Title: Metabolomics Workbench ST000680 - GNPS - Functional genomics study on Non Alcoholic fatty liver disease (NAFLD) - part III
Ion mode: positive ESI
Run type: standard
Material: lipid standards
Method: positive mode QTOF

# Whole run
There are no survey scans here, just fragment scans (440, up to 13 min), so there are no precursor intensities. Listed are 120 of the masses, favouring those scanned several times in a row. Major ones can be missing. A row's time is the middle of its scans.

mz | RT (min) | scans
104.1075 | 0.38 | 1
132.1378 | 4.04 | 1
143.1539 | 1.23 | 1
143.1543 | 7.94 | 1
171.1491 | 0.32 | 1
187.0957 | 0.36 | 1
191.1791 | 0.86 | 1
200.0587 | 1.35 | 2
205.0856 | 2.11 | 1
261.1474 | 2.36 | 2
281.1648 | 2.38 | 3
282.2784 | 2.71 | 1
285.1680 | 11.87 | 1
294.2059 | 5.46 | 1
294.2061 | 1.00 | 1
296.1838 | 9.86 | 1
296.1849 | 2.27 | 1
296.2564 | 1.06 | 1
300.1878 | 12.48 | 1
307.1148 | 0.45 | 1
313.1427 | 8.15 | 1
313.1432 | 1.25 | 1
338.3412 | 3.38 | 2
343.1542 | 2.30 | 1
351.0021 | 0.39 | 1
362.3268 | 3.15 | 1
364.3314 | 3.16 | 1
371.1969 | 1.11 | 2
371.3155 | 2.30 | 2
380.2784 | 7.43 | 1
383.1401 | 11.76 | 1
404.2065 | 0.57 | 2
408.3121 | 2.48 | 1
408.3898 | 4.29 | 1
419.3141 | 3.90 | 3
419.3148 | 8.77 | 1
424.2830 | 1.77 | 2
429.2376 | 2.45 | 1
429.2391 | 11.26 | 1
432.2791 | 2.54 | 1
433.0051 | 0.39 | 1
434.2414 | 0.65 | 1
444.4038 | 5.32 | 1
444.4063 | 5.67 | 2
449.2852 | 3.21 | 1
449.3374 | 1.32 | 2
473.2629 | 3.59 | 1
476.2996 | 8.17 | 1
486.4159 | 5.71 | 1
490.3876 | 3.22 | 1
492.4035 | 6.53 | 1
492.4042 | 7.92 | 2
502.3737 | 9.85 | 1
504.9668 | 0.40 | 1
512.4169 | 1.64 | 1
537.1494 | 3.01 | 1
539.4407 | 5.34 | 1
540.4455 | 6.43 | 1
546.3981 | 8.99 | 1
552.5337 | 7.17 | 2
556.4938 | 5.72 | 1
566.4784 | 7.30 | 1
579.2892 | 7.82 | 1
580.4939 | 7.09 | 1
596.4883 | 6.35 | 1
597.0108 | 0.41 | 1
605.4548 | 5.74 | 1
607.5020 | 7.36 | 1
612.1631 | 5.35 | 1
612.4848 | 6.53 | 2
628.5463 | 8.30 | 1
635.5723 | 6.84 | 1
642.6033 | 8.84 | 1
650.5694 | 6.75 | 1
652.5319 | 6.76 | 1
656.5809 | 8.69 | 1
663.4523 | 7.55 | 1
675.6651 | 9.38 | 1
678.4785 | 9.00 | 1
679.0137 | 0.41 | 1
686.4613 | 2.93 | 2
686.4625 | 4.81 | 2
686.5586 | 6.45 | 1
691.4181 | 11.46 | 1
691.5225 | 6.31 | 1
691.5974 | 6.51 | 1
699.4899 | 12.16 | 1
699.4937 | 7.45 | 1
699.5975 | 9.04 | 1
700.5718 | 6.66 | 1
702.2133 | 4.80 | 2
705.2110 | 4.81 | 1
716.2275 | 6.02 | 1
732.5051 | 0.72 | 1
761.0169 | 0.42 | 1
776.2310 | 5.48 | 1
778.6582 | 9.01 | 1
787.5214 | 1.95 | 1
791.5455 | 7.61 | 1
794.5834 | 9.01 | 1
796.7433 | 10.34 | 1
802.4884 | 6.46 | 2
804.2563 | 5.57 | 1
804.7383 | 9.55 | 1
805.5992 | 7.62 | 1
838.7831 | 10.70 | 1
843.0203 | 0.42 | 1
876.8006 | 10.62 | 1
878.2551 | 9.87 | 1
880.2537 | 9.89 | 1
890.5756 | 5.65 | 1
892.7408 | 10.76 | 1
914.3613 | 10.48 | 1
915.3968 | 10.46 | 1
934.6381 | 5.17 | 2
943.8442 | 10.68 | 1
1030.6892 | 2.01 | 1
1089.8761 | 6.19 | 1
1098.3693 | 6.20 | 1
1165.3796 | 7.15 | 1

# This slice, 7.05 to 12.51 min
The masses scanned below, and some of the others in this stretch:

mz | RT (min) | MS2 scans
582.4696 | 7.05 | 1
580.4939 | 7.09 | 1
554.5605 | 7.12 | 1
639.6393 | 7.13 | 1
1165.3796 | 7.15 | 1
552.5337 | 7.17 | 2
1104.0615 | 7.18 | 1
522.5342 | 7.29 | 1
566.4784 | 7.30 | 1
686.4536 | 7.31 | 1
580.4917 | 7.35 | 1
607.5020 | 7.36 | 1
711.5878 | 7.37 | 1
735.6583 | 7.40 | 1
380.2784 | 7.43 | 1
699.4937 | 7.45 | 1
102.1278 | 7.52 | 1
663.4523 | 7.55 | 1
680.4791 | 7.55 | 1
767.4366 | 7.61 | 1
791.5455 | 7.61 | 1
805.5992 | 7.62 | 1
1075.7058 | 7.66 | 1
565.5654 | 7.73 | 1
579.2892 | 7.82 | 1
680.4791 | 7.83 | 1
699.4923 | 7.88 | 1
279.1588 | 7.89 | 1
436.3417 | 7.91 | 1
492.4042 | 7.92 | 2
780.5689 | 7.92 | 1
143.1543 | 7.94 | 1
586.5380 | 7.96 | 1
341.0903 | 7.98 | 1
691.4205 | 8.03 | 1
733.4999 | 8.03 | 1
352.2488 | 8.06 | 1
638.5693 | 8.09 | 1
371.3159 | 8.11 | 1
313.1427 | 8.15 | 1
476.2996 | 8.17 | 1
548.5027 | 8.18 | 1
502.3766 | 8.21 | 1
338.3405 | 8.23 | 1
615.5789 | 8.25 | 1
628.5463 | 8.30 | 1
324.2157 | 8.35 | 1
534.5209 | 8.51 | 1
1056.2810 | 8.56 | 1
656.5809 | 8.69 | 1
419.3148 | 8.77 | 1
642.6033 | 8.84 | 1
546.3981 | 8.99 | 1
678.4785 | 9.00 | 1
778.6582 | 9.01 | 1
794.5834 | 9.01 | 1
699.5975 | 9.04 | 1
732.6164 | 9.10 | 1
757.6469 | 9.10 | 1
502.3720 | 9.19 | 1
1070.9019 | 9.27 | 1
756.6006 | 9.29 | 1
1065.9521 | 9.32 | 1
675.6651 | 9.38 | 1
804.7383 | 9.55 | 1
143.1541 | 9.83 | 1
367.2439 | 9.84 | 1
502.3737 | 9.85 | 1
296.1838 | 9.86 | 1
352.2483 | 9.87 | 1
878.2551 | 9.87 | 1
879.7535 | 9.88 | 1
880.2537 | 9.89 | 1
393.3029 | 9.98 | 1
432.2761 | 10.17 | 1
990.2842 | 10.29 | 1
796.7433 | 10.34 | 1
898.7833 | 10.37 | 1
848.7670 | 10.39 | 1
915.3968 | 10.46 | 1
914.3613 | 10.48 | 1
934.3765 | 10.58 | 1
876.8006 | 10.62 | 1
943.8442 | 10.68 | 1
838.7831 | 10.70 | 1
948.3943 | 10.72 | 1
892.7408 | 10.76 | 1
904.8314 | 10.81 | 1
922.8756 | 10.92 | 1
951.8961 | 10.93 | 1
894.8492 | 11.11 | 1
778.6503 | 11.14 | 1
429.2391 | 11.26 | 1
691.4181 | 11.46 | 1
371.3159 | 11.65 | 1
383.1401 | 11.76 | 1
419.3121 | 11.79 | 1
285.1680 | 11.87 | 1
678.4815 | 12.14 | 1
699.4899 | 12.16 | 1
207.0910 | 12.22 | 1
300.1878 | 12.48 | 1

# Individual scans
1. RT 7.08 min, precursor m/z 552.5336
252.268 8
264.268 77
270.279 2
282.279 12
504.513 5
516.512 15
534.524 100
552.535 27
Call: Lipid: Cer 18:1;O2/17:0 (C35H69NO3, [M+H]+).
Assigned peaks:
  552.535 C35H70NO3+ precursor
  534.524 C35H68NO2+ (loss of H2O)
  516.512 C35H66NO+ (loss of 2 H2O)
  504.513 C34H66NO+ (loss of CH4O2)
  282.279 C18H36NO+
  264.268 C18H34N+
  252.268 C17H34N+

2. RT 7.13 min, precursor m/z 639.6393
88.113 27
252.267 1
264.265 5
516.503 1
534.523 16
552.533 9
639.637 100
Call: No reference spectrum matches. Formula candidates: C40H83N2O3+ 0.23. Small ions: 88.113 C5H14N+.

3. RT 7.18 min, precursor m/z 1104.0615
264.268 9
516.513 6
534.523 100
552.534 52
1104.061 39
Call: Appears at about the same time as scan 1, and together they fit one molecule, C35H69NO3, as [M+H]+ there and [2M+H]+ here. So this ion is probably C70H139N2O6+.

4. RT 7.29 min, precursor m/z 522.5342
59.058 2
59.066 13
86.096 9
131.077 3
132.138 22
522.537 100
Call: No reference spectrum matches. Formula: undetermined. Small ions: 132.138 C7H18NO+, 86.096 C5H12N+.

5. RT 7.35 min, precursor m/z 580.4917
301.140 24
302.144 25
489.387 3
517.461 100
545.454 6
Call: Best ion formula, uncertain: C35H66NO5+. (p = 0.58).
Assigned peaks:
  545.454 C35H61O4+ (loss of H2O + NH3)
  517.461 C34H61O3+ (loss of CH5NO2)

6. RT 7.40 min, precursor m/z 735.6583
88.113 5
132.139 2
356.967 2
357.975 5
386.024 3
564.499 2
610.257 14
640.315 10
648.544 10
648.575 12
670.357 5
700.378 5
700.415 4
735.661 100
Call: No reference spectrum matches. Formula: undetermined. Small ions: 132.139 C7H18NO+, 88.113 C5H14N+.

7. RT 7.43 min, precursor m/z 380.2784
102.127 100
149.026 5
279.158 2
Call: Best ion formula, uncertain: C22H38NO4+. (p = 0.67). Likely class: Benzene and substituted derivatives.
Assigned peaks:
  102.127 C6H16N+

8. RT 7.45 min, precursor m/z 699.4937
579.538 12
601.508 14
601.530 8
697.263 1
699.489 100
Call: Ion formula C37H73NaO8P+; adduct and structure open. A better scan would help confirm this.

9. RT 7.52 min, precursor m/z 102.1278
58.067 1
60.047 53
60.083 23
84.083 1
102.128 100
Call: Best ion formula, uncertain: C6H16N+.

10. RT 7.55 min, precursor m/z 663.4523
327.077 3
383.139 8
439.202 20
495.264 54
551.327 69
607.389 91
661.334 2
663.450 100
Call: C42H63O4P, seen as [M+H]+. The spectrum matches Tris(2,4-di-tert-butylphenyl)phosphate, CC(C)(C)c1ccc(OP(=O)(Oc2ccc(C(C)(C)C)cc2C(C)(C)C)Oc2ccc(C(C)(C)C)cc2C(C)(C)C)c(C(C)(C)C)c1 (MSI level 2). (Organic acids and derivatives / Organic phosphoric acids and derivatives).
Assigned peaks:
  663.450 C42H64O4P+ precursor
  607.389 C38H56O4P+ (loss of C4H8)
  551.327 C34H48O4P+ (loss of C8H16)
  495.264 C30H40O4P+ (loss of C12H24)
  439.202 C26H32O4P+
  383.139 C22H24O4P+

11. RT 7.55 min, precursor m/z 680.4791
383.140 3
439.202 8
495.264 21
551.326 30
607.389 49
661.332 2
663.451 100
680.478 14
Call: Appears at about the same time as scan 10, and the two masses fit one molecule, C42H63O4P, as [M+H]+ there and [M+NH4]+ here. [M+NH4]+ of C42H63O4P, probably Tris(2,4-di-tert-butylphenyl)phosphate, CC(C)(C)c1ccc(OP(=O)(Oc2ccc(C(C)(C)C)cc2C(C)(C)C)Oc2ccc(C(C)(C)C)cc2C(C)(C)C)c(C(C)(C)C)c1. (p = 0.73). Likely class: Organic phosphoric acids and derivatives.
Candidates for C42H63O4P [M+NH4]+, with the chance of each:
  73% Tris(2,4-di-tert-butylphenyl)phosphate, CC(C)(C)c1ccc(OP(=O)(Oc2ccc(C(C)(C)C)cc2C(C)(C)C)Oc2ccc(C(C)(C)C)cc2C(C)(C)C)c(C(C)(C)C)c1
  4% tris(3,5-ditert-butylphenyl) phosphate, CC(C)(C)c1cc(OP(=O)(Oc2cc(C(C)(C)C)cc(C(C)(C)C)c2)Oc2cc(C(C)(C)C)cc(C(C)(C)C)c2)cc(C(C)(C)C)c1
  23% other
Assigned peaks:
  680.478 C42H67NO4P+ precursor
  663.451 C42H64O4P+ (loss of NH3)
  607.389 C38H56O4P+ (loss of C4H11N)
  551.326 C34H48O4P+ (loss of C8H19N)
  495.264 C30H40O4P+ (loss of C12H27N)
  439.202 C26H32O4P+

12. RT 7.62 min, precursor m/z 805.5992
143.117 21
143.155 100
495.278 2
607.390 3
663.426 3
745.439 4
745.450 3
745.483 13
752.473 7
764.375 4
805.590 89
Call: Best ion formula, uncertain: C46H86KO8+. This ion alone may not settle the call. Much of the strong signal is not assigned to this ion.

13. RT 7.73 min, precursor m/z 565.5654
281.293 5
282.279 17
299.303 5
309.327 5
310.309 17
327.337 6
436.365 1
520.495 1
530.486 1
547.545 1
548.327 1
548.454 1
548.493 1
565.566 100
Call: [M+H]+ of C36H72N2O2; probably N-[2-(hexadecanoylamino)ethyl]octadecanamide, CCCCCCCCCCCCCCCCCC(=O)NCCNC(=O)CCCCCCCCCCCCCCC or a near isomer. (p = 0.72).
Assigned peaks:
  565.566 C36H73N2O2+ precursor
  327.337 C20H43N2O+
  310.309 C20H40NO+
  309.327 C20H41N2+
  299.303 C18H39N2O+
  282.279 C18H36NO+
  281.293 C18H37N2+

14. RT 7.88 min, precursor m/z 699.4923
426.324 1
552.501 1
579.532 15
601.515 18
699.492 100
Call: Probably PA 34:0, C37H73O8P, as [M+Na]+. (p = 0.87).
Assigned peaks:
  699.492 C37H73NaO8P+ precursor
  601.515 C37H70NaO4+ (loss of H3PO4)
  579.532 C35H72NaO4+ (loss of C2HO4P)

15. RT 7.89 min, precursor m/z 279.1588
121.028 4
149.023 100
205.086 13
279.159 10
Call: Likely formula C16H22O4 ([M+H]+, ion C16H23O4+). (p = 0.90). Likely class: Benzene and substituted derivatives.
Candidates for C16H22O4 [M+H]+, with the chance of each:
  38% Dibutyl phthalate, CCCCOC(=O)c1ccccc1C(=O)OCCCC
  8% Diisobutyl phthalate, CC(C)COC(=O)c1ccccc1C(=O)OCC(C)C
  6% Octyl hydrogen phthalate, CCCCCCCCOC(=O)c1ccccc1C(=O)O
  4% Butyl isobutyl phthalate, CCCCOC(=O)c1ccccc1C(=O)OCC(C)C
  44% other
Assigned peaks:
  279.159 C16H23O4+ precursor
  205.086 C12H13O3+ (loss of C4H10O)
  149.023 C8H5O3+ (loss of C8H18O)
  121.028 C7H5O2+ (loss of C9H18O2)

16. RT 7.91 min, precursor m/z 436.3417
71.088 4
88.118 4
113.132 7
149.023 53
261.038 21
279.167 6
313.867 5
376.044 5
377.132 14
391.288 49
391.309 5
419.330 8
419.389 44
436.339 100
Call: Likely formula C26H42O4 ([M+NH4]+, ion C26H46NO4+).

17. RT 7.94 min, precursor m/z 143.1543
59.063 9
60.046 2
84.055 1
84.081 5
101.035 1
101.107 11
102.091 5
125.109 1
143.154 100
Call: Likely formula C8H18N2 ([M+H]+, ion C8H19N2+). (p = 0.87). Likely class: Organonitrogen compounds.
Candidates for C8H18N2 [M+H]+, with the chance of each:
  6% N,N'-di(propan-2-yl)ethene-1,2-diamine, CC(C)NC=CNC(C)C
  6% N,N'-di(propan-2-yl)ethanimidamide, CC(=NC(C)C)NC(C)C
  88% other
Assigned peaks:
  143.154 C8H19N2+ precursor
  101.107 C5H13N2+ (loss of C3H6)
  84.081 C5H10N+ (loss of C3H9N)

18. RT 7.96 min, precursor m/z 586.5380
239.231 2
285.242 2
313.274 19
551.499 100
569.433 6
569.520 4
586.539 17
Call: Likely formula C35H68O5 ([M+NH4]+, ion C35H72NO5+). (p = 0.98). Likely class: Glycerolipids.
Assigned peaks:
  586.539 C35H72NO5+ precursor
  551.499 C35H67O4+ (loss of H2O + NH3)
  313.274 C19H37O3+

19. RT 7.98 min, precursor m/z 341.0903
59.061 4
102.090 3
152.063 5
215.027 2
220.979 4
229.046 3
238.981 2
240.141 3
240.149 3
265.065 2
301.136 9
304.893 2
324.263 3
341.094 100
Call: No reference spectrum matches. Formula: undetermined. Small ions: 59.061 C2H7N2+.

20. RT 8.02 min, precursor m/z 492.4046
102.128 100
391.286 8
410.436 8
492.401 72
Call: Best ion formula, uncertain: C30H54NO4+. (p = 0.81).
Assigned peaks:
  492.401 C30H54NO4+ precursor
  391.286 C24H39O4+ (loss of C6H15N)

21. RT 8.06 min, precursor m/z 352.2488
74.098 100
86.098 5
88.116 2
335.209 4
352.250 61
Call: Ion formula C20H34NO4+; adduct and structure open. (p = 0.95).
Assigned peaks:
  352.250 C20H34NO4+ precursor
  74.098 C4H12N+

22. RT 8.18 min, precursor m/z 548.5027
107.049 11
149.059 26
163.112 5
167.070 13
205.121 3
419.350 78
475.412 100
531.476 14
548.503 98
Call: Ion formula C35H66NO3+; adduct and structure open. (p = 1.00). Likely class: Fatty Acyls.
Assigned peaks:
  548.503 C35H66NO3+ precursor
  531.476 C35H63O3+ (loss of NH3)
  475.412 C31H55O3+ (loss of C4H11N)
  419.350 C27H47O3+ (loss of C8H19N)
  167.070 C9H11O3+
  163.112 C11H15O+
  149.059 C9H9O2+
  107.049 C7H7O+

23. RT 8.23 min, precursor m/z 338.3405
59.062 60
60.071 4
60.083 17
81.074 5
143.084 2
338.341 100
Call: Best ion formula, uncertain: C22H44NO+. The call may need more than this one scan.

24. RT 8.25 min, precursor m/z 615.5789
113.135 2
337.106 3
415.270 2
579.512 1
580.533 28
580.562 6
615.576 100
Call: Best ion formula, uncertain: C37H76NO5+. The selected precursor is its M+1 isotope peak. (p = 0.69)

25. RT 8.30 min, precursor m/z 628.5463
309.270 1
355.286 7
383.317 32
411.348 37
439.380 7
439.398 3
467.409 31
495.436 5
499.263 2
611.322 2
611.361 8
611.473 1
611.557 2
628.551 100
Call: Best ion formula, uncertain: C37H74NO6+.
Assigned peaks:
  628.551 C37H74NO6+ precursor
  495.436 C31H59O4+ (loss of C6H15NO2)
  467.409 C29H55O4+ (loss of C8H19NO2)
  439.380 C27H51O4+ (loss of C10H23NO2)
  411.348 C25H47O4+
  383.317 C23H43O4+
  355.286 C21H39O4+

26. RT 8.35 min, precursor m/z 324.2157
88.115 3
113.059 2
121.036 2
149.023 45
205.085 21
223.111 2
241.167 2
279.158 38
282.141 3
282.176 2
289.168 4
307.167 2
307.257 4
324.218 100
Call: Ion formula C18H30NO4+; adduct and structure open. (p = 0.91). Likely class: Benzene and substituted derivatives.
Assigned peaks:
  324.218 C18H30NO4+ precursor
  279.158 C16H23O4+ (loss of C2H7N)
  149.023 C8H5O3+
  113.059 C6H9O2+

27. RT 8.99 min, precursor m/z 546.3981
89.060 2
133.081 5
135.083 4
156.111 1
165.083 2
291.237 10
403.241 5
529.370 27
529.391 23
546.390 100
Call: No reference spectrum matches. Formula: undetermined. Losses from the precursor: NH3 to 529.370. Small ions: 89.060 C4H9O2+.

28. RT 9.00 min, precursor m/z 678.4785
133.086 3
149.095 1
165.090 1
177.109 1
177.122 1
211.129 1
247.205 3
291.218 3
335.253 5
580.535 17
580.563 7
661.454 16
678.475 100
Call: Likely formula C35H64O11 ([M+NH4]+, ion C35H68NO11+).

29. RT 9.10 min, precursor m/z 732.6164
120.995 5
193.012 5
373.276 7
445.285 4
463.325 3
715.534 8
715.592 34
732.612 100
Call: Best ion formula, uncertain: C43H83NNaO6+. This ion alone may not settle the call.

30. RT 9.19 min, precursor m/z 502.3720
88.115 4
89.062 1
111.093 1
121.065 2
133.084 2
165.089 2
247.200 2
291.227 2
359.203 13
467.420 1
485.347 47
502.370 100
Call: [M+NH4]+ of C27H48O7; a weak lead is CCCCCCC(C)(C)c1ccc(OCCOCCOCCOCCOCCOCCO)cc1 or something close to it. (p = 0.52).
Candidates for C27H48O7 [M+NH4]+, with the chance of each:
  12% CCCCCCC(C)(C)c1ccc(OCCOCCOCCOCCOCCOCCO)cc1
  12% CCCCCCCCCc1ccc(OCCOCCOCCOCCOCCOCCO)cc1
  76% other
Assigned peaks:
  502.370 C27H52NO7+ precursor
  485.347 C27H49O7+ (loss of NH3)
  359.203 C18H31O7+ (loss of C9H21N)
  121.065 C8H9O+

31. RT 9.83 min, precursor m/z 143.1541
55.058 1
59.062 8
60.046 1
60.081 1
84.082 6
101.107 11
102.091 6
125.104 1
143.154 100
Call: Likely formula C8H18N2 ([M+H]+, ion C8H19N2+).

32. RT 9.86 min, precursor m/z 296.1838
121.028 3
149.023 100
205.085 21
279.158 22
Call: [M+NH4]+ of C16H22O4; probably Dibutyl phthalate, CCCCOC(=O)c1ccccc1C(=O)OCCCC or a near isomer. (p = 0.90). Likely class: Benzene and substituted derivatives.
Candidates for C16H22O4 [M+NH4]+, with the chance of each:
  45% Dibutyl phthalate, CCCCOC(=O)c1ccccc1C(=O)OCCCC
  3% Diisobutyl phthalate, CC(C)COC(=O)c1ccccc1C(=O)OCC(C)C
  52% other
Assigned peaks:
  279.158 C16H23O4+ (loss of NH3)
  149.023 C8H5O3+

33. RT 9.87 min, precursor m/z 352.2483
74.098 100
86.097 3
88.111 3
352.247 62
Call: Ion formula C20H34NO4+; adduct and structure open. (p = 0.95).
Assigned peaks:
  352.247 C20H34NO4+ precursor
  74.098 C4H12N+

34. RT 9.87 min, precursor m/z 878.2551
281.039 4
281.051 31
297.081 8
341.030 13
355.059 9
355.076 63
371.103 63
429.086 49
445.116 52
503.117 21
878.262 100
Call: Likely siloxane background ion. (p = 0.95)

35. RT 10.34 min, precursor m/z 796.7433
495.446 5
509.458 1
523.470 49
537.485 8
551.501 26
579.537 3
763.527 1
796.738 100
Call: Best ion formula, uncertain: C49H98NO6+.
Assigned peaks:
  796.738 C49H98NO6+ precursor
  579.537 C37H71O4+
  551.501 C35H67O4+
  537.485 C34H65O4+
  523.470 C33H63O4+

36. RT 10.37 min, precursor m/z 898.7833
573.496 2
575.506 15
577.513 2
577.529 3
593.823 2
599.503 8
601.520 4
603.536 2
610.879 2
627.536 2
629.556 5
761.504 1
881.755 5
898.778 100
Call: Ion formula C57H104NO6+; adduct and structure open. (p = 1.00). Likely class: Glycerolipids.
Assigned peaks:
  898.778 C57H104NO6+ precursor
  881.755 C57H101O6+ (loss of NH3)
  627.536 C41H71O4+
  603.536 C39H71O4+
  601.520 C39H69O4+
  599.503 C39H67O4+
  577.529 C41H69O+
  577.513 C37H69O4+
  575.506 C37H67O4+

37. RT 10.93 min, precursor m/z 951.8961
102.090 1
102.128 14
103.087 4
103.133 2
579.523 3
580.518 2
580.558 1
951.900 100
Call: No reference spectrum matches. Formula: undetermined. Small ions: 103.087 C4H11N2O+, 102.128 C6H16N+.

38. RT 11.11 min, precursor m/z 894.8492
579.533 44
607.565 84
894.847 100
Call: Likely formula C56H108O6 ([M+NH4]+, ion C56H112NO6+). (p = 0.99). Likely class: Glycerolipids.
Assigned peaks:
  894.847 C56H112NO6+ precursor
  607.565 C39H75O4+
  579.533 C37H71O4+

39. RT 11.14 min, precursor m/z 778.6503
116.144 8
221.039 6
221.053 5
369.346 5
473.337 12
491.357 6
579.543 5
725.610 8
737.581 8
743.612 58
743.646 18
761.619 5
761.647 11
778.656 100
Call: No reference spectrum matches. Formula: undetermined. Losses from the precursor: H2O + NH3 to 743.612. Small ions: 116.144 C7H18N+.

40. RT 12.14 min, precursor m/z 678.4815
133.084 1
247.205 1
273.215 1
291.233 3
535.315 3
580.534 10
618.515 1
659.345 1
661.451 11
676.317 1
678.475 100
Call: Likely formula C35H64O11 ([M+NH4]+, ion C35H68NO11+). (p = 0.96).
Candidates for C35H64O11 [M+NH4]+, with the chance of each:
  29% CCCCCCCCCc1ccc(OCCOCCOCCOCCOCCOCCOCCOCCOCCOCCO)cc1
  7% CCCCCCCCCc1ccccc1OCCOCCOCCOCCOCCOCCOCCOCCOCCOCCO
  7% CCC(C)CCC(CC)c1ccc(OCCOCCOCCOCCOCCOCCOCCOCCOCCOCCO)cc1
  6% CC(C)CCCCCCc1ccc(OCCOCCOCCOCCOCCOCCOCCOCCOCCOCCO)cc1
  6% CCCCCCC(C)(C)c1ccc(OCCOCCOCCOCCOCCOCCOCCOCCOCCOCCO)cc1
  45% other
Assigned peaks:
  678.475 C35H68NO11+ precursor
  661.451 C35H65O11+ (loss of NH3)
  535.315 C26H47O11+ (loss of C9H21N)
  291.233 C19H31O2+
  247.205 C17H27O+

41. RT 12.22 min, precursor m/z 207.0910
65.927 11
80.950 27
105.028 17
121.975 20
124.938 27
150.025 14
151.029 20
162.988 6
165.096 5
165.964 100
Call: Probably not a sample metabolite as such: calcium adduct ion, CaC8H18NONa+. (p = 0.67)

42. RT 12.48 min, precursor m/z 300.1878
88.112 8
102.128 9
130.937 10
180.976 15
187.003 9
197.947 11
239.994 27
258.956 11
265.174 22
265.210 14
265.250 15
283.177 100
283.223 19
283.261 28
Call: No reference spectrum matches. Formula: undetermined. Small ions: 102.128 C6H16N+, 88.112 C5H14N+.

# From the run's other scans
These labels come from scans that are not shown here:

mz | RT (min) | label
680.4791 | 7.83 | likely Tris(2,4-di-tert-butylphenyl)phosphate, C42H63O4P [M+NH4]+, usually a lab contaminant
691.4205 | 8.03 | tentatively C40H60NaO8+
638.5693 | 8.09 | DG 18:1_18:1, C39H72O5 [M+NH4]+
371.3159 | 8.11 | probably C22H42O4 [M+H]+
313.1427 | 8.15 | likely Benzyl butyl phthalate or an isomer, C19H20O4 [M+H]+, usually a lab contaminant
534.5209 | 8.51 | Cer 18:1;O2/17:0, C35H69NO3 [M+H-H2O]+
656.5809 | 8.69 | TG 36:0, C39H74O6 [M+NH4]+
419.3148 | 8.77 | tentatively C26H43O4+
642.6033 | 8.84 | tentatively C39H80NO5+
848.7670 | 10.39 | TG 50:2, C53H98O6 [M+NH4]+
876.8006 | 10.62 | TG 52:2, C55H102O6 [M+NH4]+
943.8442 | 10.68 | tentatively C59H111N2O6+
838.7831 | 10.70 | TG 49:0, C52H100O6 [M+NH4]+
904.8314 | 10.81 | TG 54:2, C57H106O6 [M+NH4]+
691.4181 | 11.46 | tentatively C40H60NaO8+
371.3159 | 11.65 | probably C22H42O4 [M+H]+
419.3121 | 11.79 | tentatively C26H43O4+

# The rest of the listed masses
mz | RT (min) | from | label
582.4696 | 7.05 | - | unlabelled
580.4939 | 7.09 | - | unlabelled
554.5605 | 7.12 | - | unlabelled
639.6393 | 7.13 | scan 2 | unlabelled
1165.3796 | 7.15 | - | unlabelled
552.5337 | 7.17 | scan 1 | Cer 18:1;O2/17:0, C35H69NO3 [M+H]+
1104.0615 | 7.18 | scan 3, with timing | probably [2M+H]+ of the molecule that gives 552.5337 (Cer 18:1;O2/17:0)
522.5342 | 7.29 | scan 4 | unlabelled
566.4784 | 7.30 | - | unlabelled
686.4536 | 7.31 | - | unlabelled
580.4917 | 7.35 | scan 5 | tentatively C35H66NO5+
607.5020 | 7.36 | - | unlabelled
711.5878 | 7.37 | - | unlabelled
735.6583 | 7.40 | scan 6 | unlabelled
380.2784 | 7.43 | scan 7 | tentatively C22H38NO4+
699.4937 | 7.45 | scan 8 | probably C37H73NaO8P+
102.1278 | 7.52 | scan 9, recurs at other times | tentatively C6H16N+ (perhaps background, or a peak's tail)
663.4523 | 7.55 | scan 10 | putatively Tris(2,4-di-tert-butylphenyl)phosphate, C42H63O4P [M+H]+, usually a lab contaminant
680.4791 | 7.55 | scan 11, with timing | probably [M+NH4]+ of the molecule that gives 663.4523 (putatively Tris(2,4-di-tert-butylphenyl)phosphate), usually a lab contaminant
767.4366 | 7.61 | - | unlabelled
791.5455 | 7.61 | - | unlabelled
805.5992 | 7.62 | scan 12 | tentatively C46H86KO8+ (the spectrum may be mixed)
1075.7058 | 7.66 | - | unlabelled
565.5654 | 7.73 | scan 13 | likely N-[2-(hexadecanoylamino)ethyl]octadecanamide or an isomer, C36H72N2O2 [M+H]+, usually a lab contaminant
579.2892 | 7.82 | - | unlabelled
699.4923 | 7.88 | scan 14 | likely PA 34:0, C37H73O8P [M+Na]+
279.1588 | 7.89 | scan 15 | probably C16H22O4 [M+H]+
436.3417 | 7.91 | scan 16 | probably C26H42O4 [M+NH4]+
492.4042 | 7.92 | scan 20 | tentatively C30H54NO4+
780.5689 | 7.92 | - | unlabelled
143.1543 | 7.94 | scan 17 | probably C8H18N2 [M+H]+
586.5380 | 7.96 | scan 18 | probably C35H68O5 [M+NH4]+
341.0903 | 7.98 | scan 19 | unlabelled
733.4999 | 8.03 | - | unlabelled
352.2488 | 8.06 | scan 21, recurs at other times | C20H34NO4+ (perhaps background, or a peak's tail)
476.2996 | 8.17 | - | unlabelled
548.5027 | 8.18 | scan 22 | C35H66NO3+
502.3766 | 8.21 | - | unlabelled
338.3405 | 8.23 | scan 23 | tentatively C22H44NO+
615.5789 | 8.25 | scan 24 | perhaps an isotope peak of C37H76NO5+
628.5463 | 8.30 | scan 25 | tentatively C37H74NO6+
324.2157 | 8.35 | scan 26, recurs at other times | C18H30NO4+ (perhaps background, or a peak's tail)
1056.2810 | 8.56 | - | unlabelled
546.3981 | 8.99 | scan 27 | unlabelled
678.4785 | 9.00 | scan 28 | probably C35H64O11 [M+NH4]+
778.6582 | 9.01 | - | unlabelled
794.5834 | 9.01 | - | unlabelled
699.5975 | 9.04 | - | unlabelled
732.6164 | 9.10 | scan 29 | tentatively C43H83NNaO6+
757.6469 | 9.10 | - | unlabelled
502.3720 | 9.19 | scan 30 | tentatively CCCCCCC(C)(C)c1ccc(OCCOCCOCCOCCOCCOCCO)cc1 or an isomer, C27H48O7 [M+NH4]+, usually a lab contaminant
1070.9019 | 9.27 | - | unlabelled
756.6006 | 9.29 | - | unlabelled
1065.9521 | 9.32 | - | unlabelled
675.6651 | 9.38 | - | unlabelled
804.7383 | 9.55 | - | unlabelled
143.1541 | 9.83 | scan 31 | probably C8H18N2 [M+H]+
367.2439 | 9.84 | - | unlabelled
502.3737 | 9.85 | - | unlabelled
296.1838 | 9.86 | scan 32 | likely Dibutyl phthalate or an isomer, C16H22O4 [M+NH4]+, usually a lab contaminant
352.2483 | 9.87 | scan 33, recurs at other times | C20H34NO4+ (perhaps background, or a peak's tail)
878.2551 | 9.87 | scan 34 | probably a siloxane background ion
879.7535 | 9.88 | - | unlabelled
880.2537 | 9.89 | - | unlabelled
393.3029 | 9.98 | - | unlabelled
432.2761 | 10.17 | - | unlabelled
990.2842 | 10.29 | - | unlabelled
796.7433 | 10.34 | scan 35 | tentatively C49H98NO6+
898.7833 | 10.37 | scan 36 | C57H104NO6+
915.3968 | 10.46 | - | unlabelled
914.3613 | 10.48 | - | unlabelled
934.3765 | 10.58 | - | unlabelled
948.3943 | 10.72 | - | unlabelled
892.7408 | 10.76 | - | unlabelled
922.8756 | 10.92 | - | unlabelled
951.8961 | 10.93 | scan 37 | unlabelled
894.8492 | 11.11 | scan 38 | probably C56H108O6 [M+NH4]+
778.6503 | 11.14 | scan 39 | unlabelled
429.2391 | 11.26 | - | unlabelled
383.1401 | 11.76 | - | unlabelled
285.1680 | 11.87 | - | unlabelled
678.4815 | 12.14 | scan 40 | probably C35H64O11 [M+NH4]+
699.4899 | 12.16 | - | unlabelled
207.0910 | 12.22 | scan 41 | probably a calcium adduct ion
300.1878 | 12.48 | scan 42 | unlabelled

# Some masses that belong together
- At 7.17 min, 2 masses probably come from one molecule, Cer 18:1;O2/17:0 (C35H69NO3): 552.5337 [M+H]+ and 1104.0615 [2M+H]+.
- At 7.55 min, 2 masses probably come from one molecule, putatively Tris(2,4-di-tert-butylphenyl)phosphate (C42H63O4P), usually a lab contaminant: 663.4523 [M+H]+ and 680.4791 [M+NH4]+.